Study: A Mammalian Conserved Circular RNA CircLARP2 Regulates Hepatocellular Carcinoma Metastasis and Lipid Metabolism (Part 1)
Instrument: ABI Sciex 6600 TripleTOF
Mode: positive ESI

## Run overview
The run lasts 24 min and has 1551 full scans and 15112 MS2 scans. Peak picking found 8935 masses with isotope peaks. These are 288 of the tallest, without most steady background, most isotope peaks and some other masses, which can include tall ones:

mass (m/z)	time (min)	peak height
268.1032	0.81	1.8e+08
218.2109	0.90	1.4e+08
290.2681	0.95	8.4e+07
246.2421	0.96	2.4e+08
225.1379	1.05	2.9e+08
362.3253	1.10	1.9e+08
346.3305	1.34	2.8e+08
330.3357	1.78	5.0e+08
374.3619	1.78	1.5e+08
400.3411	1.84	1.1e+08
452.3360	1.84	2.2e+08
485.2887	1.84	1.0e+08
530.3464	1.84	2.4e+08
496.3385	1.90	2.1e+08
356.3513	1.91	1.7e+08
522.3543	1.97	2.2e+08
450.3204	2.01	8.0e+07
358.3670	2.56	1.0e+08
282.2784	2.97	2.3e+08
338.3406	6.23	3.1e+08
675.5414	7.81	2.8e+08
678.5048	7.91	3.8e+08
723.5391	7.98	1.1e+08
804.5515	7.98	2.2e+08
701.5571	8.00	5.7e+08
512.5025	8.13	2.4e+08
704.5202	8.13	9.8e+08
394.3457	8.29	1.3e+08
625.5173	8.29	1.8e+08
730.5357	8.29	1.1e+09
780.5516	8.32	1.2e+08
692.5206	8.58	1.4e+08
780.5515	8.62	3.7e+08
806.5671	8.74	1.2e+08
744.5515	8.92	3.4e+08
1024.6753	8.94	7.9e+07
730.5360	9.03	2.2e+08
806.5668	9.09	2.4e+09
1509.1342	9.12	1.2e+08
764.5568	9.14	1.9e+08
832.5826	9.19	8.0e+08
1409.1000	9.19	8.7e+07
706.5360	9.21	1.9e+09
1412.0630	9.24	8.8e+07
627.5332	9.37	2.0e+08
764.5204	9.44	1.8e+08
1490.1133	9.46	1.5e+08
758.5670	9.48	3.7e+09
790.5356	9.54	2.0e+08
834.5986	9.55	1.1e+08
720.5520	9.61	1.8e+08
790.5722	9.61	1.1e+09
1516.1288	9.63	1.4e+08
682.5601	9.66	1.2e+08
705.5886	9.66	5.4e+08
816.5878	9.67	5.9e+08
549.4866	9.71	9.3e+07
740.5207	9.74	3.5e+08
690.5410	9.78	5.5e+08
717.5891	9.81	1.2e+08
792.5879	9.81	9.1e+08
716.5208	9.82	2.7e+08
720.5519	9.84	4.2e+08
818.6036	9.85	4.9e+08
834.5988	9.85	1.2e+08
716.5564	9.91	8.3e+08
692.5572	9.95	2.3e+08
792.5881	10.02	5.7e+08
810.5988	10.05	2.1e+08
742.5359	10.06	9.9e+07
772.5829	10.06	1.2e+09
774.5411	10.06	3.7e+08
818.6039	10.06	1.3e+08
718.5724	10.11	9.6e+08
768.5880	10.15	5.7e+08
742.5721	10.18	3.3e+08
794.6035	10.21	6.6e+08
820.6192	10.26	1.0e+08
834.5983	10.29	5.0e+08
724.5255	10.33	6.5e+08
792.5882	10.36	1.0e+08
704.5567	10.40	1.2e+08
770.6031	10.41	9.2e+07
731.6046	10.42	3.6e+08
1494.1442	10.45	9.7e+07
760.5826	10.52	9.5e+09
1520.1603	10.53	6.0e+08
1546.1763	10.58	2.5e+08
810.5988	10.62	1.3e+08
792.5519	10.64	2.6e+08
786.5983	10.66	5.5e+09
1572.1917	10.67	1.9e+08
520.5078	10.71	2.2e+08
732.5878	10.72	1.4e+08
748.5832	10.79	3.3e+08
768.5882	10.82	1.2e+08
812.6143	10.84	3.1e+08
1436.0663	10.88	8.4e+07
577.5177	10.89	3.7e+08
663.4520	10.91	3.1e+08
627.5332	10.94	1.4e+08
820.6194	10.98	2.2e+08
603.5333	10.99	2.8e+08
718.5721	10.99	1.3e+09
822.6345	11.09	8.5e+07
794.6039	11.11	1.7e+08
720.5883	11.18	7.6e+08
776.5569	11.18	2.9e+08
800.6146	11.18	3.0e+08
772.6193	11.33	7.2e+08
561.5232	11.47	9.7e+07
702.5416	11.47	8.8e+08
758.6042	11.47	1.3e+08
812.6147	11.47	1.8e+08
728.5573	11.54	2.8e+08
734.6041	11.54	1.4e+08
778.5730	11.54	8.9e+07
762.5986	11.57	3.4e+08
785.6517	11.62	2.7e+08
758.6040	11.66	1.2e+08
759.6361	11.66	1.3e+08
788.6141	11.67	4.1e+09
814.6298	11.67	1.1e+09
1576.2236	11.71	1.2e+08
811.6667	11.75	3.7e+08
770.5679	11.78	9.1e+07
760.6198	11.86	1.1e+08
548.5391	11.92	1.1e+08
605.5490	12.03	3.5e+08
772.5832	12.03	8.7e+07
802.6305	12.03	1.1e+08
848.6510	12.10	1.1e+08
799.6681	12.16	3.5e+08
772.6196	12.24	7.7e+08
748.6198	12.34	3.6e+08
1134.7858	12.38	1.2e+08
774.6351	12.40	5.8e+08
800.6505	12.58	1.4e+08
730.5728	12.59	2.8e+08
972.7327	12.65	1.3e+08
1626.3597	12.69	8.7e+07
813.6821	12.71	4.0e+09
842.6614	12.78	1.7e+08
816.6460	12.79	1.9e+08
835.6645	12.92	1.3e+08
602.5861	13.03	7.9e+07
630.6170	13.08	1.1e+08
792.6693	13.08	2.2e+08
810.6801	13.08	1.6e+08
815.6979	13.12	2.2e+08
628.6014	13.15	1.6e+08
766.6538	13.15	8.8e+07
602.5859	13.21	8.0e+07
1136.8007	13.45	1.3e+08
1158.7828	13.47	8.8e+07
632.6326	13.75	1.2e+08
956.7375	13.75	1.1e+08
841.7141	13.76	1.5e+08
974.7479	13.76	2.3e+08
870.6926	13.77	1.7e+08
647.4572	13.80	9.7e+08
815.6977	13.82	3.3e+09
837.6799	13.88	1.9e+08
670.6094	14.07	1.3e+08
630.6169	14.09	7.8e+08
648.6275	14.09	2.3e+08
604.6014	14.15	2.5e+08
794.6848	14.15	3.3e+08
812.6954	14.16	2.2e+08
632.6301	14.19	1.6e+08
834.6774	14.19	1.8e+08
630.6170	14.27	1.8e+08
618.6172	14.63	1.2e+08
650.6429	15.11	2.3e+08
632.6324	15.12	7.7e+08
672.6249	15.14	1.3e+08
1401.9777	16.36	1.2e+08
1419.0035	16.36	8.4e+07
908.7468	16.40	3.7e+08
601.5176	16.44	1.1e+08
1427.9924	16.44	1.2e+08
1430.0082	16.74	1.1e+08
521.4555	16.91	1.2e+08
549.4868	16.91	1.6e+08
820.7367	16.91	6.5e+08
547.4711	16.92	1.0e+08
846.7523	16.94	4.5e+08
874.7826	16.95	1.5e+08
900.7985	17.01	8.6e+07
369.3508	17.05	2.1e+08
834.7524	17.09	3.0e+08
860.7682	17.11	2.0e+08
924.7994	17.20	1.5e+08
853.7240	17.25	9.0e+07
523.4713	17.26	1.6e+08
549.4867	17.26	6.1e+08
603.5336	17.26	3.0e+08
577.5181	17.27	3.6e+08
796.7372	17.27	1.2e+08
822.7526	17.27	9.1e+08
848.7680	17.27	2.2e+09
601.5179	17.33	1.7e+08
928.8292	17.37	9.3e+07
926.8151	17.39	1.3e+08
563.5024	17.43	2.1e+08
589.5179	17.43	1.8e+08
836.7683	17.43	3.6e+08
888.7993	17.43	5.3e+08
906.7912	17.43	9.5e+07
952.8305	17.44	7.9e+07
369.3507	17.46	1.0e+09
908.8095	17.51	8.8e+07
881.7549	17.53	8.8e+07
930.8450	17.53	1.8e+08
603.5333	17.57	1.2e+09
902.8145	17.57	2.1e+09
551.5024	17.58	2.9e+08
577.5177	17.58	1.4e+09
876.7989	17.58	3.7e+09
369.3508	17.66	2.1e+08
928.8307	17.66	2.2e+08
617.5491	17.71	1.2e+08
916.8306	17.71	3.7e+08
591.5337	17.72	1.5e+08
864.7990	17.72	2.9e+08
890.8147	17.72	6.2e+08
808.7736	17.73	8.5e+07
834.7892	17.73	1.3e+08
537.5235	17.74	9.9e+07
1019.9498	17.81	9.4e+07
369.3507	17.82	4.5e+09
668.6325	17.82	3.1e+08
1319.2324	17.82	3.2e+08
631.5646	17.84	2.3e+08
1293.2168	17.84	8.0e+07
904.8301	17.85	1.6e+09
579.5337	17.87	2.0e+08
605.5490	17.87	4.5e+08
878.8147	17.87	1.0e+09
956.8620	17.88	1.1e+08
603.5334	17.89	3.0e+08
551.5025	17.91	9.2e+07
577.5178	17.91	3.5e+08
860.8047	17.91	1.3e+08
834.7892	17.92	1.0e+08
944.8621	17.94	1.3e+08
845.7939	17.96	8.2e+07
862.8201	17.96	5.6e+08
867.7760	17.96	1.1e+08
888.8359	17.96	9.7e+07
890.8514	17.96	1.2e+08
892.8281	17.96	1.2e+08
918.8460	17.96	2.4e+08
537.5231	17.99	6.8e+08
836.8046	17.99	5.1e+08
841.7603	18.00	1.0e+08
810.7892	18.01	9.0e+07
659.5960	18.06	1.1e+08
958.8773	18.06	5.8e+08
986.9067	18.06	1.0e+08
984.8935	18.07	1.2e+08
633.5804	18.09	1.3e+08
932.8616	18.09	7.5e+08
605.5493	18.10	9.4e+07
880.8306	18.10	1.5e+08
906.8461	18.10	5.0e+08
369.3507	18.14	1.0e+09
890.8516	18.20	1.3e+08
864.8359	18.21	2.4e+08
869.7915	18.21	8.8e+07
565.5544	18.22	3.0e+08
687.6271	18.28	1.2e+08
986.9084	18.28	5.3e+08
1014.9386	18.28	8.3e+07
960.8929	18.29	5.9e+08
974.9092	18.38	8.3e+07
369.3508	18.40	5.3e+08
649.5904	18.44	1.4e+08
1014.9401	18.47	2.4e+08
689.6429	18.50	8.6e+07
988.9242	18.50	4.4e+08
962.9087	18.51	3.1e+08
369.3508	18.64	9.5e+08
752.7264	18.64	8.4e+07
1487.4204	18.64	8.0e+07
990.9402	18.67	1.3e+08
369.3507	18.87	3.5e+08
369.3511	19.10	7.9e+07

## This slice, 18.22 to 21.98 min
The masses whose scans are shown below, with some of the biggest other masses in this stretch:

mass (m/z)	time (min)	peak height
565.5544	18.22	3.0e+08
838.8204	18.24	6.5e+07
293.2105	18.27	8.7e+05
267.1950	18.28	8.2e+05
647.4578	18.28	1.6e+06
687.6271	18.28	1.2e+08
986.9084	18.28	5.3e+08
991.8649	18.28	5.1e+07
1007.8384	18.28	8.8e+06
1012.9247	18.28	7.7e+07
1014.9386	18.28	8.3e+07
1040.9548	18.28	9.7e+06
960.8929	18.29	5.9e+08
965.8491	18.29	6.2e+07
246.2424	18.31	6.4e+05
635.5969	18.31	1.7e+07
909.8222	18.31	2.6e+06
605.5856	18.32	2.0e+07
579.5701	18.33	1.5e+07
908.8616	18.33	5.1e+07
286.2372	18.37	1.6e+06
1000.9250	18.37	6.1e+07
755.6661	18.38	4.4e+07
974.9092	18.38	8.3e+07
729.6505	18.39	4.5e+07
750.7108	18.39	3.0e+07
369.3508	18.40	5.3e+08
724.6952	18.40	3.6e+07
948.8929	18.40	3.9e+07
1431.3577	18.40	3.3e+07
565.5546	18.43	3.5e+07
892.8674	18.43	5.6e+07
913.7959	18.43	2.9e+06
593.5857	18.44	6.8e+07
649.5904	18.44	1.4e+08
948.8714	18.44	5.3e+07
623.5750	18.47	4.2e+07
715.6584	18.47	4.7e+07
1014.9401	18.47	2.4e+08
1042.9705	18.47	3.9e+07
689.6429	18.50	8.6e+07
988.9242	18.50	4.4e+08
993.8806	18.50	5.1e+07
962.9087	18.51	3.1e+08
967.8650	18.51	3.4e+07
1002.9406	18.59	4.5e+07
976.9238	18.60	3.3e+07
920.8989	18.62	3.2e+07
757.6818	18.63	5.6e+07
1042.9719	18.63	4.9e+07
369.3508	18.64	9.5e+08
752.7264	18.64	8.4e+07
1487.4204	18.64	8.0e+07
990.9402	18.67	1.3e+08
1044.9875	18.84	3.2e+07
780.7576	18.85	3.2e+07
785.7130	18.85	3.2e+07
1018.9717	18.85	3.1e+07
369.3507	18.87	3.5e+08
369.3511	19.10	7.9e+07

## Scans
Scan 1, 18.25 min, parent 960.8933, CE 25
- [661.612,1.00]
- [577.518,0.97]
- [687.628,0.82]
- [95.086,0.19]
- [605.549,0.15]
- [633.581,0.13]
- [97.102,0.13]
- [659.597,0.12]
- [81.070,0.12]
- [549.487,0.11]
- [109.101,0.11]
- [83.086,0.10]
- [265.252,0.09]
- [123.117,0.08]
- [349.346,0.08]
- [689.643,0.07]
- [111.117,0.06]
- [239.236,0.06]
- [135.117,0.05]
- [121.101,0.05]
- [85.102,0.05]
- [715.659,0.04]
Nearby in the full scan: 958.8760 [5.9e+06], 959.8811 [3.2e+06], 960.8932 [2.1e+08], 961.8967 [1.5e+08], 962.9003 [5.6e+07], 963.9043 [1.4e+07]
[M+NH4]+ of TG 58:2, C61H114O6 (rule-based lipid annotation).
Peak formulas, by exact mass: m/z 81.070 C6H9+ | m/z 83.086 C6H11+ | m/z 85.102 C6H13+ | m/z 95.086 C7H11+ | m/z 97.102 C7H13+ | m/z 109.101 C8H13+ | m/z 111.117 C8H15+ | m/z 121.101 C9H13+ | m/z 123.117 C9H15+ | m/z 135.117 C10H15+ | m/z 239.236 C16H31O+ | m/z 349.346 C24H45O+ | m/z 549.487 C35H65O4+ | m/z 577.518 C37H69O4+ | m/z 605.549 C39H73O4+ | m/z 633.581 C41H77O4+ | m/z 659.597 C43H79O4+ | m/z 661.612 C43H81O4+ | m/z 687.628 C45H83O4+ | m/z 689.643 C45H85O4+ | m/z 715.659 C47H87O4+

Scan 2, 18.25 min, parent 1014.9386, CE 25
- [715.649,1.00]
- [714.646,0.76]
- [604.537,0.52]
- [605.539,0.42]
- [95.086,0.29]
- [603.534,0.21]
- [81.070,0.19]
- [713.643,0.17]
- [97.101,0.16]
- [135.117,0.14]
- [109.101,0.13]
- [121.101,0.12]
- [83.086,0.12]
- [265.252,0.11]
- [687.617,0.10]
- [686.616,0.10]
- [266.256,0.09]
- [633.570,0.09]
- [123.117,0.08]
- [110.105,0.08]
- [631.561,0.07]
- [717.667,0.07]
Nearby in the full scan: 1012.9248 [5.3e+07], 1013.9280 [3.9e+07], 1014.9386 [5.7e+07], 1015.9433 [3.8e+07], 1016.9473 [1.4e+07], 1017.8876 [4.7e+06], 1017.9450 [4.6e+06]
Small ions: 135.117 C10H15+, 123.117 C9H15+, 121.101 C9H13+, 109.101 C8H13+, 97.101 C7H13+, 95.086 C7H11+, 83.086 C6H11+, 81.070 C6H9+. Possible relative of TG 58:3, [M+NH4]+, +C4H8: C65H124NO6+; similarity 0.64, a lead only.

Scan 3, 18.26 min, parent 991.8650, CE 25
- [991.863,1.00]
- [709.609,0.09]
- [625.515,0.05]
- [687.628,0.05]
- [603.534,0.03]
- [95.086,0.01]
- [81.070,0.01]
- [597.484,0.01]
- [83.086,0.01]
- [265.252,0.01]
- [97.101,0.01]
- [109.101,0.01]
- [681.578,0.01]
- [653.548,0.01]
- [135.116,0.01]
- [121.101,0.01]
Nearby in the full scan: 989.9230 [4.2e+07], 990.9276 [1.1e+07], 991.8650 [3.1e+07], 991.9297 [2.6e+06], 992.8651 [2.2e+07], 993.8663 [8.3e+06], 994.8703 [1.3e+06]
Best ion formula, uncertain: C63H116NaO6+.
Peak formulas, by exact mass: m/z 81.070 C6H9+ | m/z 83.086 C6H11+ | m/z 95.086 C7H11+ | m/z 97.101 C7H13+ | m/z 109.101 C8H13+ | m/z 121.101 C9H13+ | m/z 135.116 C10H15+ | m/z 265.252 C18H33O+ | m/z 597.484 C37H66NaO4+ | m/z 653.548 C41H74NaO4+ | m/z 681.578 C43H78NaO4+ | m/z 709.609 C45H82NaO4+ | m/z 991.863 C63H116NaO6+ (precursor)

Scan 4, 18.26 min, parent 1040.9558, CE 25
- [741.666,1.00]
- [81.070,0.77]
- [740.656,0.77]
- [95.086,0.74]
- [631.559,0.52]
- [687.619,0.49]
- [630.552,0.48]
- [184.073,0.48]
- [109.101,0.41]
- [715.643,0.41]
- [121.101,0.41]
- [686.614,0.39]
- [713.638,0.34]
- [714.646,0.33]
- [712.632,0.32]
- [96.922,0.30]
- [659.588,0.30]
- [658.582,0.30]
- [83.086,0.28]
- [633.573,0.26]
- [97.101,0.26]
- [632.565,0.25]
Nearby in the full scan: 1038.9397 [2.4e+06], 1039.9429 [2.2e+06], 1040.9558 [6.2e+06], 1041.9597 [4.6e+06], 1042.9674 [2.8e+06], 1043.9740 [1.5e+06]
Small ions: 121.101 C9H13+, 109.101 C8H13+, 97.101 C7H13+, 95.086 C7H11+, 81.070 C6H9+.

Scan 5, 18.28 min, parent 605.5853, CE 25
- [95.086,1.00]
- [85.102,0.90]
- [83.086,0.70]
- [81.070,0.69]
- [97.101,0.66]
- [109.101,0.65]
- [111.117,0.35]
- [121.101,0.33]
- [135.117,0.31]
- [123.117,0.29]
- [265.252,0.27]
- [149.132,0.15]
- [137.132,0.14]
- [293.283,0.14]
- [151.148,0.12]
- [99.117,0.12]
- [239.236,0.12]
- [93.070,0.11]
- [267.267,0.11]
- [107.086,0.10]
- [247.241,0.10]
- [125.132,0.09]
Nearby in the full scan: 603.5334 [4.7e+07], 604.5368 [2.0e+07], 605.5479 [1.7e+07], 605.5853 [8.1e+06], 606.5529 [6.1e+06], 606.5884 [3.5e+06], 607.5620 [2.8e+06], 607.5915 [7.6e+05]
Formula candidates: C40H77O3+ 0.91. Top candidate: [M+H]+ of C40H76O3. Assuming C40H77O3+: peaks explained: 293.283 C20H37O+, 265.252 C18H33O+, 247.241 C18H31+, 239.236 C16H31O+, 151.148 C11H19+, 149.132 C11H17+, 137.132 C10H17+, 135.117 C10H15+, 125.132 C9H17+, 123.117 C9H15+, 121.101 C9H13+, 111.117 C8H15+, 109.101 C8H13+, 107.086 C8H11+, 99.117 C7H15+, 97.101 C7H13+, 95.086 C7H11+, 93.070 C7H9+, 85.102 C6H13+, 83.086 C6H11+, 81.070 C6H9+. The spectrum may be mixed.

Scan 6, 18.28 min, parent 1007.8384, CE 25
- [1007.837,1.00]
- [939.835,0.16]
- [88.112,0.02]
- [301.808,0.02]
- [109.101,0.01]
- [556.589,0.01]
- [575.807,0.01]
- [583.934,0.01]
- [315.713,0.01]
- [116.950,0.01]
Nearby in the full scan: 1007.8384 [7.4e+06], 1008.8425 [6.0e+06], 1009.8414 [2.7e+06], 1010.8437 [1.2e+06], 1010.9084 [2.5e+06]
Comes out with scan 3, and the two masses fit one molecule, C63H116O6, as [M+Na]+ there and [M+K]+ here. So this ion is probably C63H116KO6+.
Peak formulas, by exact mass: m/z 109.101 C8H13+ | m/z 939.835 C61H111O6+ | m/z 1007.837 C63H116KO6+ (precursor)

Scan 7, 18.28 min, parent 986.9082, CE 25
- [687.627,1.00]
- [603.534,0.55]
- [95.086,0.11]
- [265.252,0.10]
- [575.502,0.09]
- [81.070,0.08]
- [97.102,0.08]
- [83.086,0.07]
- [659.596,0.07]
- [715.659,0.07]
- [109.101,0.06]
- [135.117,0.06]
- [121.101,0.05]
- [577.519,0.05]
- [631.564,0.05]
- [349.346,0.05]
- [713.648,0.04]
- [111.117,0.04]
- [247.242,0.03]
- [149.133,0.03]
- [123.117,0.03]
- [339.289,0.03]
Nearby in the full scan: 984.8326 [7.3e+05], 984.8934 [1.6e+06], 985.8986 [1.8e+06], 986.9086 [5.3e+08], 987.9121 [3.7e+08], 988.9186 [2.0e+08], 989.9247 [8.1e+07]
Elutes with scan 3, and the two masses fit one molecule, C63H116O6, as [M+Na]+ there and [M+NH4]+ here. Level 3: TG 60:3 | C63H116O6 | [M+NH4]+.
Peak formulas, by exact mass: m/z 81.070 C6H9+ | m/z 83.086 C6H11+ | m/z 95.086 C7H11+ | m/z 97.102 C7H13+ | m/z 109.101 C8H13+ | m/z 121.101 C9H13+ | m/z 135.117 C10H15+ | m/z 265.252 C18H33O+ | m/z 349.346 C24H45O+ | m/z 575.502 C37H67O4+ | m/z 577.519 C37H69O4+ | m/z 603.534 C39H71O4+ | m/z 687.627 C45H83O4+ | m/z 715.659 C47H87O4+

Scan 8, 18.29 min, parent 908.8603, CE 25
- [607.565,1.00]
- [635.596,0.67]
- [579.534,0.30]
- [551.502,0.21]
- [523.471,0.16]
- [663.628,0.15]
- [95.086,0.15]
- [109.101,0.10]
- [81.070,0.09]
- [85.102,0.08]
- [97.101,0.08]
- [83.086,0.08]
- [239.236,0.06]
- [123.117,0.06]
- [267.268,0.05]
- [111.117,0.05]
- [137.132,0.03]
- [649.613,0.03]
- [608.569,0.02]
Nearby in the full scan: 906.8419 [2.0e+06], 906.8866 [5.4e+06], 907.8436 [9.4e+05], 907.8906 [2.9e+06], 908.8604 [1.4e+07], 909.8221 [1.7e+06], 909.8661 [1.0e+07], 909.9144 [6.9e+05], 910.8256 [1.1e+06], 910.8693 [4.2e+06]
Lipid: TG 54:0 (C57H110O6, [M+NH4]+).
Peak formulas, by exact mass: m/z 81.070 C6H9+ | m/z 83.086 C6H11+ | m/z 85.102 C6H13+ | m/z 95.086 C7H11+ | m/z 97.101 C7H13+ | m/z 109.101 C8H13+ | m/z 111.117 C8H15+ | m/z 123.117 C9H15+ | m/z 239.236 C16H31O+ | m/z 267.268 C18H35O+ | m/z 523.471 C33H63O4+ | m/z 551.502 C35H67O4+ | m/z 579.534 C37H71O4+ | m/z 607.565 C39H75O4+ | m/z 635.596 C41H79O4+ | m/z 663.628 C43H83O4+

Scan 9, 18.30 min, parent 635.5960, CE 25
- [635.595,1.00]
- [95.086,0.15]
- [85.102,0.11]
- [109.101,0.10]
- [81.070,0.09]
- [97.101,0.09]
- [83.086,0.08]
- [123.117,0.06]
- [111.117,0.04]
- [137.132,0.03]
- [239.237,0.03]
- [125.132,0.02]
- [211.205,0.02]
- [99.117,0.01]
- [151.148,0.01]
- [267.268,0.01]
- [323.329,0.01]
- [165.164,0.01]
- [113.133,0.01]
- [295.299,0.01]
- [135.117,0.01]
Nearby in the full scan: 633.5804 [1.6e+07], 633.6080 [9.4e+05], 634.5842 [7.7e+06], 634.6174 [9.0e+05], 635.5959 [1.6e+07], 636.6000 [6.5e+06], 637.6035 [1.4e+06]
Appears at about the same time as scan 8, which has this ion among its fragments, so it may be a piece formed before the scan. Without that clue: Level 4: C41H79O4+.
Peak formulas, by exact mass: m/z 81.070 C6H9+ | m/z 83.086 C6H11+ | m/z 85.102 C6H13+ | m/z 95.086 C7H11+ | m/z 97.101 C7H13+ | m/z 99.117 C7H15+ | m/z 109.101 C8H13+ | m/z 111.117 C8H15+ | m/z 113.133 C8H17+ | m/z 123.117 C9H15+ | m/z 125.132 C9H17+ | m/z 137.132 C10H17+ | m/z 151.148 C11H19+ | m/z 165.164 C12H21+ | m/z 211.205 C14H27O+ | m/z 239.237 C16H31O+ | m/z 267.268 C18H35O+ | m/z 295.299 C20H39O+ | m/z 635.595 C41H79O4+ (precursor)

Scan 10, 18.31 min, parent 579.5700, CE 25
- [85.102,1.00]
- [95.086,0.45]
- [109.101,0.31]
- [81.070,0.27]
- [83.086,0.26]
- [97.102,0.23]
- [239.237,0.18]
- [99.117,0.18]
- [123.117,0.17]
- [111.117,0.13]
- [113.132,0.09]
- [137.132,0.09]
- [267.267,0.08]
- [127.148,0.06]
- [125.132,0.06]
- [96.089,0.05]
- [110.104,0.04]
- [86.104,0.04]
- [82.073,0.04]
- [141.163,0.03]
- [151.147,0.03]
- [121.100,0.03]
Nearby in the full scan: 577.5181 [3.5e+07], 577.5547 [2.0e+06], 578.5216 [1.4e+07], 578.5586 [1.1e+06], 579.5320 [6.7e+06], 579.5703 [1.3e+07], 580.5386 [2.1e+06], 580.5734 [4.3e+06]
Level 4: C38H75O3+.
Peak formulas, by exact mass: m/z 81.070 C6H9+ | m/z 83.086 C6H11+ | m/z 85.102 C6H13+ | m/z 95.086 C7H11+ | m/z 97.102 C7H13+ | m/z 99.117 C7H15+ | m/z 109.101 C8H13+ | m/z 111.117 C8H15+ | m/z 113.132 C8H17+ | m/z 123.117 C9H15+ | m/z 125.132 C9H17+ | m/z 127.148 C9H19+ | m/z 137.132 C10H17+ | m/z 239.237 C16H31O+

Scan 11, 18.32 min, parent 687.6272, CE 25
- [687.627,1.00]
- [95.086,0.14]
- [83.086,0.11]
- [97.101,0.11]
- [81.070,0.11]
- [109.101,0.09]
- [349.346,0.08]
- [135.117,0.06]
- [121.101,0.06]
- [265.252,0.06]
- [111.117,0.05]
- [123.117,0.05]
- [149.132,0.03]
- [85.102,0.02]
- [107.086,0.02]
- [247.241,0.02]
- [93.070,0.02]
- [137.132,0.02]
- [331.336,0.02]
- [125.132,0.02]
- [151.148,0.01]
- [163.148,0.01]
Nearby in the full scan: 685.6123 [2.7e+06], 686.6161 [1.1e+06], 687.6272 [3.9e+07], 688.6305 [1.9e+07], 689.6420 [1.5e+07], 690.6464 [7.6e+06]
Comes out with scan 1, which has this ion among its fragments, so it may be a piece formed before the scan. From this scan alone: Ion formula C45H83O4+; adduct and structure open. Confidence 0.99.
Peak formulas, by exact mass: m/z 81.070 C6H9+ | m/z 83.086 C6H11+ | m/z 85.102 C6H13+ | m/z 93.070 C7H9+ | m/z 95.086 C7H11+ | m/z 97.101 C7H13+ | m/z 107.086 C8H11+ | m/z 109.101 C8H13+ | m/z 111.117 C8H15+ | m/z 121.101 C9H13+ | m/z 123.117 C9H15+ | m/z 125.132 C9H17+ | m/z 135.117 C10H15+ | m/z 137.132 C10H17+ | m/z 149.132 C11H17+ | m/z 151.148 C11H19+ | m/z 163.148 C12H19+ | m/z 265.252 C18H33O+ | m/z 331.336 C24H43+ | m/z 349.346 C24H45O+ | m/z 687.627 C45H83O4+ (precursor)

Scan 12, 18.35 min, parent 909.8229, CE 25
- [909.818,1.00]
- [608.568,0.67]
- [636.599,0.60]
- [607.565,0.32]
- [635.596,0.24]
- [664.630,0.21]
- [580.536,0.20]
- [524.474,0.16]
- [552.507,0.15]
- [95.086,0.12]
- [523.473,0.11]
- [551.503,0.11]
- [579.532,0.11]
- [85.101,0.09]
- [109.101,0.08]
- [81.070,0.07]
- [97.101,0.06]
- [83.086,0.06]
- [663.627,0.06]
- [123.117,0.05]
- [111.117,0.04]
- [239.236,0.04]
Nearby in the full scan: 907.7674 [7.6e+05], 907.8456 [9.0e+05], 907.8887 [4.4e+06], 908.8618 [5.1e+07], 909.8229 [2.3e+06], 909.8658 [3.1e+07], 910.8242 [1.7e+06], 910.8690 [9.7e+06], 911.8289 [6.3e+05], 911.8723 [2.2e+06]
Small ions: 123.117 C9H15+, 111.117 C8H15+, 109.101 C8H13+, 97.101 C7H13+, 95.086 C7H11+, 85.101 C6H13+, 83.086 C6H11+, 81.070 C6H9+. The spectrum may be mixed.

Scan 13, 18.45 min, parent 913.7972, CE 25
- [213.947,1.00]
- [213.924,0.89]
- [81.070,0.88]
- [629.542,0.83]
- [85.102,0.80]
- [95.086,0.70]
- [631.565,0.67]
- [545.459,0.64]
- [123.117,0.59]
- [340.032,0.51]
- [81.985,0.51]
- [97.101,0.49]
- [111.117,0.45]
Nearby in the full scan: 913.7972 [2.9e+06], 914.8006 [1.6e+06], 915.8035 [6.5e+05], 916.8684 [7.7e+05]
Ion formula C57H110KO5+; adduct and structure open. Confidence 0.97. Likely class: Glycerolipids. Another ion of the same compound would help confirm this.
Peak formulas, by exact mass: m/z 81.070 C6H9+ | m/z 85.102 C6H13+ | m/z 95.086 C7H11+ | m/z 97.101 C7H13+ | m/z 111.117 C8H15+ | m/z 123.117 C9H15+ | m/z 631.565 C41H75O4+

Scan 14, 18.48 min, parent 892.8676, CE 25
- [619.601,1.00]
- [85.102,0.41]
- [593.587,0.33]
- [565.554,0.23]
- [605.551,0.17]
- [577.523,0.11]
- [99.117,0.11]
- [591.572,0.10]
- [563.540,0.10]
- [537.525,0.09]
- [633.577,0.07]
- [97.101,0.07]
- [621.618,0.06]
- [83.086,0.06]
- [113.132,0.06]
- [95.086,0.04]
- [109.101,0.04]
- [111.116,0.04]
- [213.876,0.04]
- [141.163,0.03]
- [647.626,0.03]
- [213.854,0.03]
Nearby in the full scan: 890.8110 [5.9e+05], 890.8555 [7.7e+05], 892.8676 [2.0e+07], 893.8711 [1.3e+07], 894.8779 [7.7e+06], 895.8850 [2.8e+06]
C57H110O5, [M+NH4]+: TG O-54:1 or an isomer (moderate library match).
Peak formulas, by exact mass: m/z 83.086 C6H11+ | m/z 85.102 C6H13+ | m/z 95.086 C7H11+ | m/z 97.101 C7H13+ | m/z 99.117 C7H15+ | m/z 109.101 C8H13+ | m/z 111.116 C8H15+ | m/z 113.132 C8H17+ | m/z 537.525 C35H69O3+ | m/z 563.540 C37H71O3+ | m/z 593.587 C39H77O3+ | m/z 619.601 C41H79O3+

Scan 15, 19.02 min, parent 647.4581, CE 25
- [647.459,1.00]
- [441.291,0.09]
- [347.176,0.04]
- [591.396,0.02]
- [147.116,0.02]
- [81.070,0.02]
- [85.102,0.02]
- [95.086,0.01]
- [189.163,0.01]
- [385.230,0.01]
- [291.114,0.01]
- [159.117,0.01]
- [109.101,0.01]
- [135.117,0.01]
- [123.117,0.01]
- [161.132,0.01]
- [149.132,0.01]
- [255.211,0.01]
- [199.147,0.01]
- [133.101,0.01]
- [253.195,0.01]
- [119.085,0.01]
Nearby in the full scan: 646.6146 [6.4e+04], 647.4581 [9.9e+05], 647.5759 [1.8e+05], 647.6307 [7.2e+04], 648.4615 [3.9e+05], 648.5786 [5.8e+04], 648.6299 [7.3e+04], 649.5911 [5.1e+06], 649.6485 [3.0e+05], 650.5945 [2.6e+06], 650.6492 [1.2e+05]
C42H64O3P+; most likely C42H63O3P as [M+H]+. No structure assigned. Confidence 0.91.
Peak formulas, by exact mass: m/z 81.070 C6H9+ | m/z 85.102 C6H13+ | m/z 95.086 C7H11+ | m/z 109.101 C8H13+ | m/z 119.085 C9H11+ | m/z 123.117 C9H15+ | m/z 133.101 C10H13+ | m/z 135.117 C10H15+ | m/z 147.116 C11H15+ | m/z 149.132 C11H17+ | m/z 159.117 C12H15+ | m/z 161.132 C12H17+ | m/z 189.163 C14H21+ | m/z 199.147 C15H19+ | m/z 253.195 C19H25+ | m/z 255.211 C19H27+ | m/z 291.114 C16H20O3P+ | m/z 591.396 C38H56O3P+ | m/z 647.459 C42H64O3P+ (precursor)

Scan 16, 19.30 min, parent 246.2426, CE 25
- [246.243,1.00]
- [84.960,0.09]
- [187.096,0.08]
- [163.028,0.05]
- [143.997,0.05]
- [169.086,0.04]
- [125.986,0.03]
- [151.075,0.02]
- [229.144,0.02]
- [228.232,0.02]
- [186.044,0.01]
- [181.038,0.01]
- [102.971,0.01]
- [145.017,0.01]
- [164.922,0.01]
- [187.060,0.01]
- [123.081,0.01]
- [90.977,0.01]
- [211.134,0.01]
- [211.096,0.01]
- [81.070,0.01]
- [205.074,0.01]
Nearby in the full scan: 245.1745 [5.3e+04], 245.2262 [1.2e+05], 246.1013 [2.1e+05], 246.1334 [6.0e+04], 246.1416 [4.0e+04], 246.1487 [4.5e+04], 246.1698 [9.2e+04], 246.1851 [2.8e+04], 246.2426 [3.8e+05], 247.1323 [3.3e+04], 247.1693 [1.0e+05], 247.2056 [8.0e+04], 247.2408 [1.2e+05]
No annotation. The spectrum may be mixed.

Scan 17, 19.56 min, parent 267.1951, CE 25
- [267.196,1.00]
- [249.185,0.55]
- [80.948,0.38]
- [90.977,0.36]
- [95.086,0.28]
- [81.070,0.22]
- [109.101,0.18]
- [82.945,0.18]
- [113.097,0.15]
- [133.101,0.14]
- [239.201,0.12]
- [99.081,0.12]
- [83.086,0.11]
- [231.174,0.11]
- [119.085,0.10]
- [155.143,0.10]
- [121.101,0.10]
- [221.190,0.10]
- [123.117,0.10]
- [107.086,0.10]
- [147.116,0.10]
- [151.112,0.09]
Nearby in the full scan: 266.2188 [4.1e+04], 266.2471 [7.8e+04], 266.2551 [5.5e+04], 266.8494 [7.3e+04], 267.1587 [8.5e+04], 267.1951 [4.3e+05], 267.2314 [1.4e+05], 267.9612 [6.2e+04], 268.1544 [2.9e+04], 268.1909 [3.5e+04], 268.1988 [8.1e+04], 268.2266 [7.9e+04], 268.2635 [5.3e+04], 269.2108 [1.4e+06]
Ion formula C16H27O3+; adduct and structure open. Confidence 0.95.
Peak formulas, by exact mass: m/z 81.070 C6H9+ | m/z 83.086 C6H11+ | m/z 95.086 C7H11+ | m/z 99.081 C6H11O+ | m/z 107.086 C8H11+ | m/z 109.101 C8H13+ | m/z 113.097 C7H13O+ | m/z 119.085 C9H11+ | m/z 121.101 C9H13+ | m/z 123.117 C9H15+ | m/z 133.101 C10H13+ | m/z 147.116 C11H15+ | m/z 151.112 C10H15O+ | m/z 155.143 C10H19O+ | m/z 221.190 C15H25O+ | m/z 231.174 C16H23O+ | m/z 239.201 C15H27O2+ | m/z 249.185 C16H25O2+ | m/z 267.196 C16H27O3+ (precursor)

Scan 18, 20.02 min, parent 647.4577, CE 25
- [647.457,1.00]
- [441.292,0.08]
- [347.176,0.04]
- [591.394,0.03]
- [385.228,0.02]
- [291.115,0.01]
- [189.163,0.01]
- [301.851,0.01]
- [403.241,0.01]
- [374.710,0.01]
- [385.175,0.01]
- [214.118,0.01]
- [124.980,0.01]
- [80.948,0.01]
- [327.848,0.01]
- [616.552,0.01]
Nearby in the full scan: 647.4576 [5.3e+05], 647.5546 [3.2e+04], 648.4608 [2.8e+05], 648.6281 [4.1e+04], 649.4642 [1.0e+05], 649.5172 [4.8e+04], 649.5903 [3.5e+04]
C42H64O3P+; most likely C42H63O3P as [M+H]+. No structure assigned. Confidence 0.93. Likely class: Benzene and substituted derivatives.
Peak formulas, by exact mass: m/z 189.163 C14H21+ | m/z 291.115 C16H20O3P+ | m/z 347.176 C20H28O3P+ | m/z 403.241 C24H36O3P+ | m/z 647.457 C42H64O3P+ (precursor)
Chance of each structure for C42H63O3P [M+H]+: 0.20 Irgafos 168, CC(C)(C)c1ccc(OP(Oc2ccc(C(C)(C)C)cc2C(C)(C)C)Oc2ccc(C(C)(C)C)cc2C(C)(C)C)c(C(C)(C)C)c1 | 0.03 tris(3,5-ditert-butylphenyl) phosphite, CC(C)(C)c1cc(OP(Oc2cc(C(C)(C)C)cc(C(C)(C)C)c2)Oc2cc(C(C)(C)C)cc(C(C)(C)C)c2)cc(C(C)(C)C)c1 | 0.77 not listed

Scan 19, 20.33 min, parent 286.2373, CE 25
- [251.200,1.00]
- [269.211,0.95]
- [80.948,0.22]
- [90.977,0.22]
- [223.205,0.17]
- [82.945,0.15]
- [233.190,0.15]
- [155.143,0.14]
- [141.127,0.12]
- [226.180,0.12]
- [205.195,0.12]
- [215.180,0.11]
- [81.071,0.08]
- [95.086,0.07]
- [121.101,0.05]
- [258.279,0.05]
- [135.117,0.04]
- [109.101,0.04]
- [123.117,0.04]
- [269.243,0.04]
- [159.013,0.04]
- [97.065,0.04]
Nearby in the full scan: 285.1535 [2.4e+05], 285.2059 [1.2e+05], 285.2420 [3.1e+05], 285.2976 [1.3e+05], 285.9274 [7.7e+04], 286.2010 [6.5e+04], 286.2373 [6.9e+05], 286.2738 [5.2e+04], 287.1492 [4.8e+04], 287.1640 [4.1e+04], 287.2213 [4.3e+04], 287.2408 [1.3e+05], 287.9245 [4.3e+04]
C16H32NO3+; most likely C16H28O3 as [M+NH4]+. No structure assigned. Confidence 0.83.
Peak formulas, by exact mass: m/z 81.071 C6H9+ | m/z 95.086 C7H11+ | m/z 121.101 C9H13+ | m/z 135.117 C10H15+ | m/z 141.127 C9H17O+ | m/z 155.143 C10H19O+ | m/z 205.195 C15H25+ | m/z 215.180 C16H23+ | m/z 223.205 C15H27O+ | m/z 226.180 C13H24NO2+ | m/z 233.190 C16H25O+ | m/z 251.200 C16H27O2+ | m/z 269.211 C16H29O3+

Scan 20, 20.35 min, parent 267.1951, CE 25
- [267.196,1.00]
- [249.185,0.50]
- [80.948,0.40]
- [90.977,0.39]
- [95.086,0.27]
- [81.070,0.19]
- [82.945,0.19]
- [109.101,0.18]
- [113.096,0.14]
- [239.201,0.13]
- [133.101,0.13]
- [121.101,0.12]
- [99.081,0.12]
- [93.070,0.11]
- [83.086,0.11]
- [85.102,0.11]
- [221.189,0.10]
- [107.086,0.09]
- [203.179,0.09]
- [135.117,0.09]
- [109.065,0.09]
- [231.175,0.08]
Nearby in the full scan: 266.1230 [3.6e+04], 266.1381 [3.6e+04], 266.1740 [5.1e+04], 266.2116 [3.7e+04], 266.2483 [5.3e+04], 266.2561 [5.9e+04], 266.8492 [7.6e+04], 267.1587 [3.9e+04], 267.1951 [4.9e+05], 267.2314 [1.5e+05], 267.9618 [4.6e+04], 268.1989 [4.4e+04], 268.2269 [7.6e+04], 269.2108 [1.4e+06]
Ion formula C16H27O3+; adduct and structure open. Confidence 0.95.
Peak formulas, by exact mass: m/z 81.070 C6H9+ | m/z 83.086 C6H11+ | m/z 85.102 C6H13+ | m/z 93.070 C7H9+ | m/z 95.086 C7H11+ | m/z 99.081 C6H11O+ | m/z 107.086 C8H11+ | m/z 109.065 C7H9O+ | m/z 109.101 C8H13+ | m/z 113.096 C7H13O+ | m/z 121.101 C9H13+ | m/z 133.101 C10H13+ | m/z 135.117 C10H15+ | m/z 203.179 C15H23+ | m/z 221.189 C15H25O+ | m/z 231.175 C16H23O+ | m/z 239.201 C15H27O2+ | m/z 249.185 C16H25O2+ | m/z 267.196 C16H27O3+ (precursor)

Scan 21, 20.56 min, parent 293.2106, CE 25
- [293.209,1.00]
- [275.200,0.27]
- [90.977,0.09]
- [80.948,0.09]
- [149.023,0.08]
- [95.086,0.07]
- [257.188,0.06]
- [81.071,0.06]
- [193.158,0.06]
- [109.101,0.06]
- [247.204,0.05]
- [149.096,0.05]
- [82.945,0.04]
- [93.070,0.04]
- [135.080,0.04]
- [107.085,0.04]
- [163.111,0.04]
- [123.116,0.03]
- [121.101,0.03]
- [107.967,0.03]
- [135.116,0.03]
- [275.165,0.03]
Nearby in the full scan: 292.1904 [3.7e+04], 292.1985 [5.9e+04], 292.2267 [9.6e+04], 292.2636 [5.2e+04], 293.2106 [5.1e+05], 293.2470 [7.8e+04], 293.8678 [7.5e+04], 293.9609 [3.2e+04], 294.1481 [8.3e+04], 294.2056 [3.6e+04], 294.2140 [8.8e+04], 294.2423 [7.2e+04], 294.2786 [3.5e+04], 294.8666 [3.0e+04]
Losses from the precursor: H2O to 275.200. Small ions: 135.116 C10H15+, 123.116 C9H15+, 121.101 C9H13+, 109.101 C8H13+, 107.085 C8H11+, 95.086 C7H11+, 93.070 C7H9+.

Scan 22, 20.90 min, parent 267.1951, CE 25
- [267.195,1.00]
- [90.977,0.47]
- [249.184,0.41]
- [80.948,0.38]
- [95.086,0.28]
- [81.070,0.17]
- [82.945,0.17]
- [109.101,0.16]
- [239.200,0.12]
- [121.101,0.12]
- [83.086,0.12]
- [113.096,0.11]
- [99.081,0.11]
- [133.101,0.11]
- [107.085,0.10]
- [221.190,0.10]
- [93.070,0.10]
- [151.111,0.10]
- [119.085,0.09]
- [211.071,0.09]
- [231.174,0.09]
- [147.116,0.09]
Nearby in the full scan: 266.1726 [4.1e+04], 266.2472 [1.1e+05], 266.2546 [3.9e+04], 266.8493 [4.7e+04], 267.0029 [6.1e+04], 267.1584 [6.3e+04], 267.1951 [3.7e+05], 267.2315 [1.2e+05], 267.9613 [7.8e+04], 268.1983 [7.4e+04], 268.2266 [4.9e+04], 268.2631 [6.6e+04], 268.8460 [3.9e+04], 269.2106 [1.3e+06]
Ion formula C16H27O3+; adduct and structure open. Confidence 0.95.
Peak formulas, by exact mass: m/z 81.070 C6H9+ | m/z 83.086 C6H11+ | m/z 93.070 C7H9+ | m/z 95.086 C7H11+ | m/z 99.081 C6H11O+ | m/z 107.085 C8H11+ | m/z 109.101 C8H13+ | m/z 113.096 C7H13O+ | m/z 119.085 C9H11+ | m/z 121.101 C9H13+ | m/z 133.101 C10H13+ | m/z 147.116 C11H15+ | m/z 151.111 C10H15O+ | m/z 221.190 C15H25O+ | m/z 231.174 C16H23O+ | m/z 249.184 C16H25O2+ | m/z 267.195 C16H27O3+ (precursor)

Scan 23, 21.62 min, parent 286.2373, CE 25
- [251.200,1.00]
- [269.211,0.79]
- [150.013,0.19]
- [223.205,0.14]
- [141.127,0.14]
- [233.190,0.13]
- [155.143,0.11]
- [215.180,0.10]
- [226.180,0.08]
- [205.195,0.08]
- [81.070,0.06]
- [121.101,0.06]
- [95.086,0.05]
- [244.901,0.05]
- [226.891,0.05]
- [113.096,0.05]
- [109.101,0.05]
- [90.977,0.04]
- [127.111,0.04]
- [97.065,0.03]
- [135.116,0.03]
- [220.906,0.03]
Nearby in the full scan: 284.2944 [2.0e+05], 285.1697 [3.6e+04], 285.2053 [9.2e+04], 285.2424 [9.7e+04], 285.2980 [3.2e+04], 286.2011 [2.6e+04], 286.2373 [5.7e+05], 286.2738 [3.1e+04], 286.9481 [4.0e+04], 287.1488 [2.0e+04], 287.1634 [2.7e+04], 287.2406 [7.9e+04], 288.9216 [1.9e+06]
C16H32NO3+; most likely C16H28O3 as [M+NH4]+. No structure assigned. Confidence 0.84.
Peak formulas, by exact mass: m/z 81.070 C6H9+ | m/z 95.086 C7H11+ | m/z 109.101 C8H13+ | m/z 113.096 C7H13O+ | m/z 121.101 C9H13+ | m/z 141.127 C9H17O+ | m/z 155.143 C10H19O+ | m/z 205.195 C15H25+ | m/z 215.180 C16H23+ | m/z 223.205 C15H27O+ | m/z 226.180 C13H24NO2+ | m/z 233.190 C16H25O+ | m/z 251.200 C16H27O2+ | m/z 269.211 C16H29O3+

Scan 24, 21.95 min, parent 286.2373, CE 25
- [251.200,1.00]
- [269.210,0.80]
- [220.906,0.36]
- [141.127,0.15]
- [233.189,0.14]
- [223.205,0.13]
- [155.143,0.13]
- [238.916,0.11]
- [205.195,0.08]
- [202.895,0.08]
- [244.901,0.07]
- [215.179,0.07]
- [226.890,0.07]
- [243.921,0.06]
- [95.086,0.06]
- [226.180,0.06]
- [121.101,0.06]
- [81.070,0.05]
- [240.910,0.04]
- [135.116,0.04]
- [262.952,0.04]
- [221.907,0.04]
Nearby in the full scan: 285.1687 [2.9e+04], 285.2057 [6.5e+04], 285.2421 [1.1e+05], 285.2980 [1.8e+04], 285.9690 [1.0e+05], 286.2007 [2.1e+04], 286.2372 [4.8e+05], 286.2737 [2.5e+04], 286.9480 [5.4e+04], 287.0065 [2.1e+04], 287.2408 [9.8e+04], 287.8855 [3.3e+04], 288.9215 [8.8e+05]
C16H32NO3+; most likely C16H28O3 as [M+NH4]+. No structure assigned. Confidence 0.83.
Peak formulas, by exact mass: m/z 81.070 C6H9+ | m/z 95.086 C7H11+ | m/z 121.101 C9H13+ | m/z 135.116 C10H15+ | m/z 141.127 C9H17O+ | m/z 155.143 C10H19O+ | m/z 205.195 C15H25+ | m/z 215.179 C16H23+ | m/z 226.180 C13H24NO2+ | m/z 233.189 C16H25O+ | m/z 251.200 C16H27O2+ | m/z 269.210 C16H29O3+

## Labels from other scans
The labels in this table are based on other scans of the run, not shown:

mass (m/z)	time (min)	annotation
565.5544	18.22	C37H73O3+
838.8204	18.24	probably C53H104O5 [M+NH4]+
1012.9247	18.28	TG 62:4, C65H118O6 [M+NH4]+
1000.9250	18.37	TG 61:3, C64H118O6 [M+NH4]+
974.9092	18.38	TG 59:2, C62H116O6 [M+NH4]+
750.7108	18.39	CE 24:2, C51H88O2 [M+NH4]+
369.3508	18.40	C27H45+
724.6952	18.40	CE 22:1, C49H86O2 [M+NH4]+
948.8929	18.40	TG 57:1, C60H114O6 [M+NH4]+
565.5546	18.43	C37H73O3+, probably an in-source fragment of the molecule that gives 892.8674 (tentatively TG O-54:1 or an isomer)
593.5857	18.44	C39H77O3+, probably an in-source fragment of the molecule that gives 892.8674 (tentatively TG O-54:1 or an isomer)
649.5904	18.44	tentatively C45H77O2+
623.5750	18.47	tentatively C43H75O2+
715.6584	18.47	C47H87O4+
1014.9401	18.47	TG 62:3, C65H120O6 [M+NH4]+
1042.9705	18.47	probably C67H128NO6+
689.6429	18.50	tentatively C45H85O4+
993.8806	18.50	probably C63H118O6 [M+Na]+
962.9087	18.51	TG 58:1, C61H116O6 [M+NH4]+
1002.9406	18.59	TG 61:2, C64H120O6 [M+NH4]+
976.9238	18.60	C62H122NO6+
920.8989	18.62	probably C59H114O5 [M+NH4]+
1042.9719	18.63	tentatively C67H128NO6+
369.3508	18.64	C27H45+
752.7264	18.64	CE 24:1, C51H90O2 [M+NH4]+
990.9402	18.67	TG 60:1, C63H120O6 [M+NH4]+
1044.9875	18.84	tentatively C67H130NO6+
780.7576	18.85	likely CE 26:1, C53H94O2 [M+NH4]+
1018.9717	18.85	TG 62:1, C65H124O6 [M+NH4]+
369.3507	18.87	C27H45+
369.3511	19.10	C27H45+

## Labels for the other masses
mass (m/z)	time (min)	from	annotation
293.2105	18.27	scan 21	unassigned
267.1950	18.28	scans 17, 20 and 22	C16H27O3+
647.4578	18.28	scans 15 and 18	probably C42H63O3P [M+H]+
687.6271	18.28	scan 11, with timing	C45H83O4+, probably an in-source fragment of the molecule that gives 960.8929 (TG 58:2)
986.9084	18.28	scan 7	TG 60:3, C63H116O6 [M+NH4]+
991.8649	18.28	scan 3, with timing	probably [M+Na]+ of the molecule that gives 986.9084 (TG 60:3)
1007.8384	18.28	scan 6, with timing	probably [M+K]+ of the molecule that gives 986.9084 (TG 60:3)
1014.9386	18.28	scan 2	unassigned
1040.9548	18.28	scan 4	unassigned
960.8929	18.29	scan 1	TG 58:2, C61H114O6 [M+NH4]+
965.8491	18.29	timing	probably [M+Na]+ of the molecule that gives 960.8929 (TG 58:2)
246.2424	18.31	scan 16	unassigned
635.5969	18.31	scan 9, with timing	C41H79O4+, probably an in-source fragment of the molecule that gives 908.8616 (TG 54:0)
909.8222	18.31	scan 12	unassigned
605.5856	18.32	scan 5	unassigned
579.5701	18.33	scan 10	C38H75O3+
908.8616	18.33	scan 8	TG 54:0, C57H110O6 [M+NH4]+
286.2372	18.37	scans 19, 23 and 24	probably C16H28O3 [M+NH4]+
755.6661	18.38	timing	probably [M+Na]+ of the molecule that gives 750.7108 (CE 24:2)
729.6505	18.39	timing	probably [M+Na]+ of the molecule that gives 724.6952 (CE 22:1)
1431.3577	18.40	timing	probably [2M+NH4]+ of the molecule that gives 724.6952 (CE 22:1)
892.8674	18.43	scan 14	tentatively TG O-54:1 or an isomer, C57H110O5 [M+NH4]+
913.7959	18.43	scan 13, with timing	probably [M+K]+ of the molecule that gives 892.8674 (tentatively TG O-54:1 or an isomer)
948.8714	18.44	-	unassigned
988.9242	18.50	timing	probably [M+NH4]+ of the molecule that gives 993.8806 (C63H118O6)
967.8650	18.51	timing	probably [M+Na]+ of the molecule that gives 962.9087 (TG 58:1)
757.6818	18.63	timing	probably [M+Na]+ of the molecule that gives 752.7264 (CE 24:1)
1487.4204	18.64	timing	probably [2M+NH4]+ of the molecule that gives 752.7264 (CE 24:1)
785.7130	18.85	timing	probably [M+Na]+ of the molecule that gives 780.7576 (likely CE 26:1)

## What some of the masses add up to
- At 18.28 min, 3 masses probably come from one molecule, TG 60:3 (C63H116O6): 986.9084 [M+NH4]+, 991.8649 [M+Na]+ and 1007.8384 [M+K]+.
- At 18.29 min, 3 masses probably come from one molecule, TG 58:2 (C61H114O6): 960.8929 [M+NH4]+, 965.8491 [M+Na]+ and 687.6271 fragment.
- At 18.33 min, 2 masses probably come from one molecule, TG 54:0 (C57H110O6): 908.8616 [M+NH4]+ and 635.5969 fragment.
- At 18.39 min, 2 masses probably come from one molecule, CE 24:2 (C51H88O2): 750.7108 [M+NH4]+ and 755.6661 [M+Na]+.
- At 18.40 min, 3 masses probably come from one molecule, CE 22:1 (C49H86O2): 724.6952 [M+NH4]+, 729.6505 [M+Na]+ and 1431.3577 [2M+NH4]+.
- At 18.43 min, 4 masses probably come from one molecule, tentatively TG O-54:1 or an isomer (C57H110O5): 892.8674 [M+NH4]+, 913.7959 [M+K]+, 565.5546 fragment and 593.5857 fragment.
- At 18.50 min, 2 masses probably come from one molecule, C63H118O6: 993.8806 [M+Na]+ and 988.9242 [M+NH4]+.
- At 18.51 min, 2 masses probably come from one molecule, TG 58:1 (C61H116O6): 962.9087 [M+NH4]+ and 967.8650 [M+Na]+.
- At 18.64 min, 3 masses probably come from one molecule, CE 24:1 (C51H90O2): 752.7264 [M+NH4]+, 757.6818 [M+Na]+ and 1487.4204 [2M+NH4]+.
- At 18.85 min, 2 masses probably come from one molecule, likely CE 26:1 (C53H94O2): 780.7576 [M+NH4]+ and 785.7130 [M+Na]+.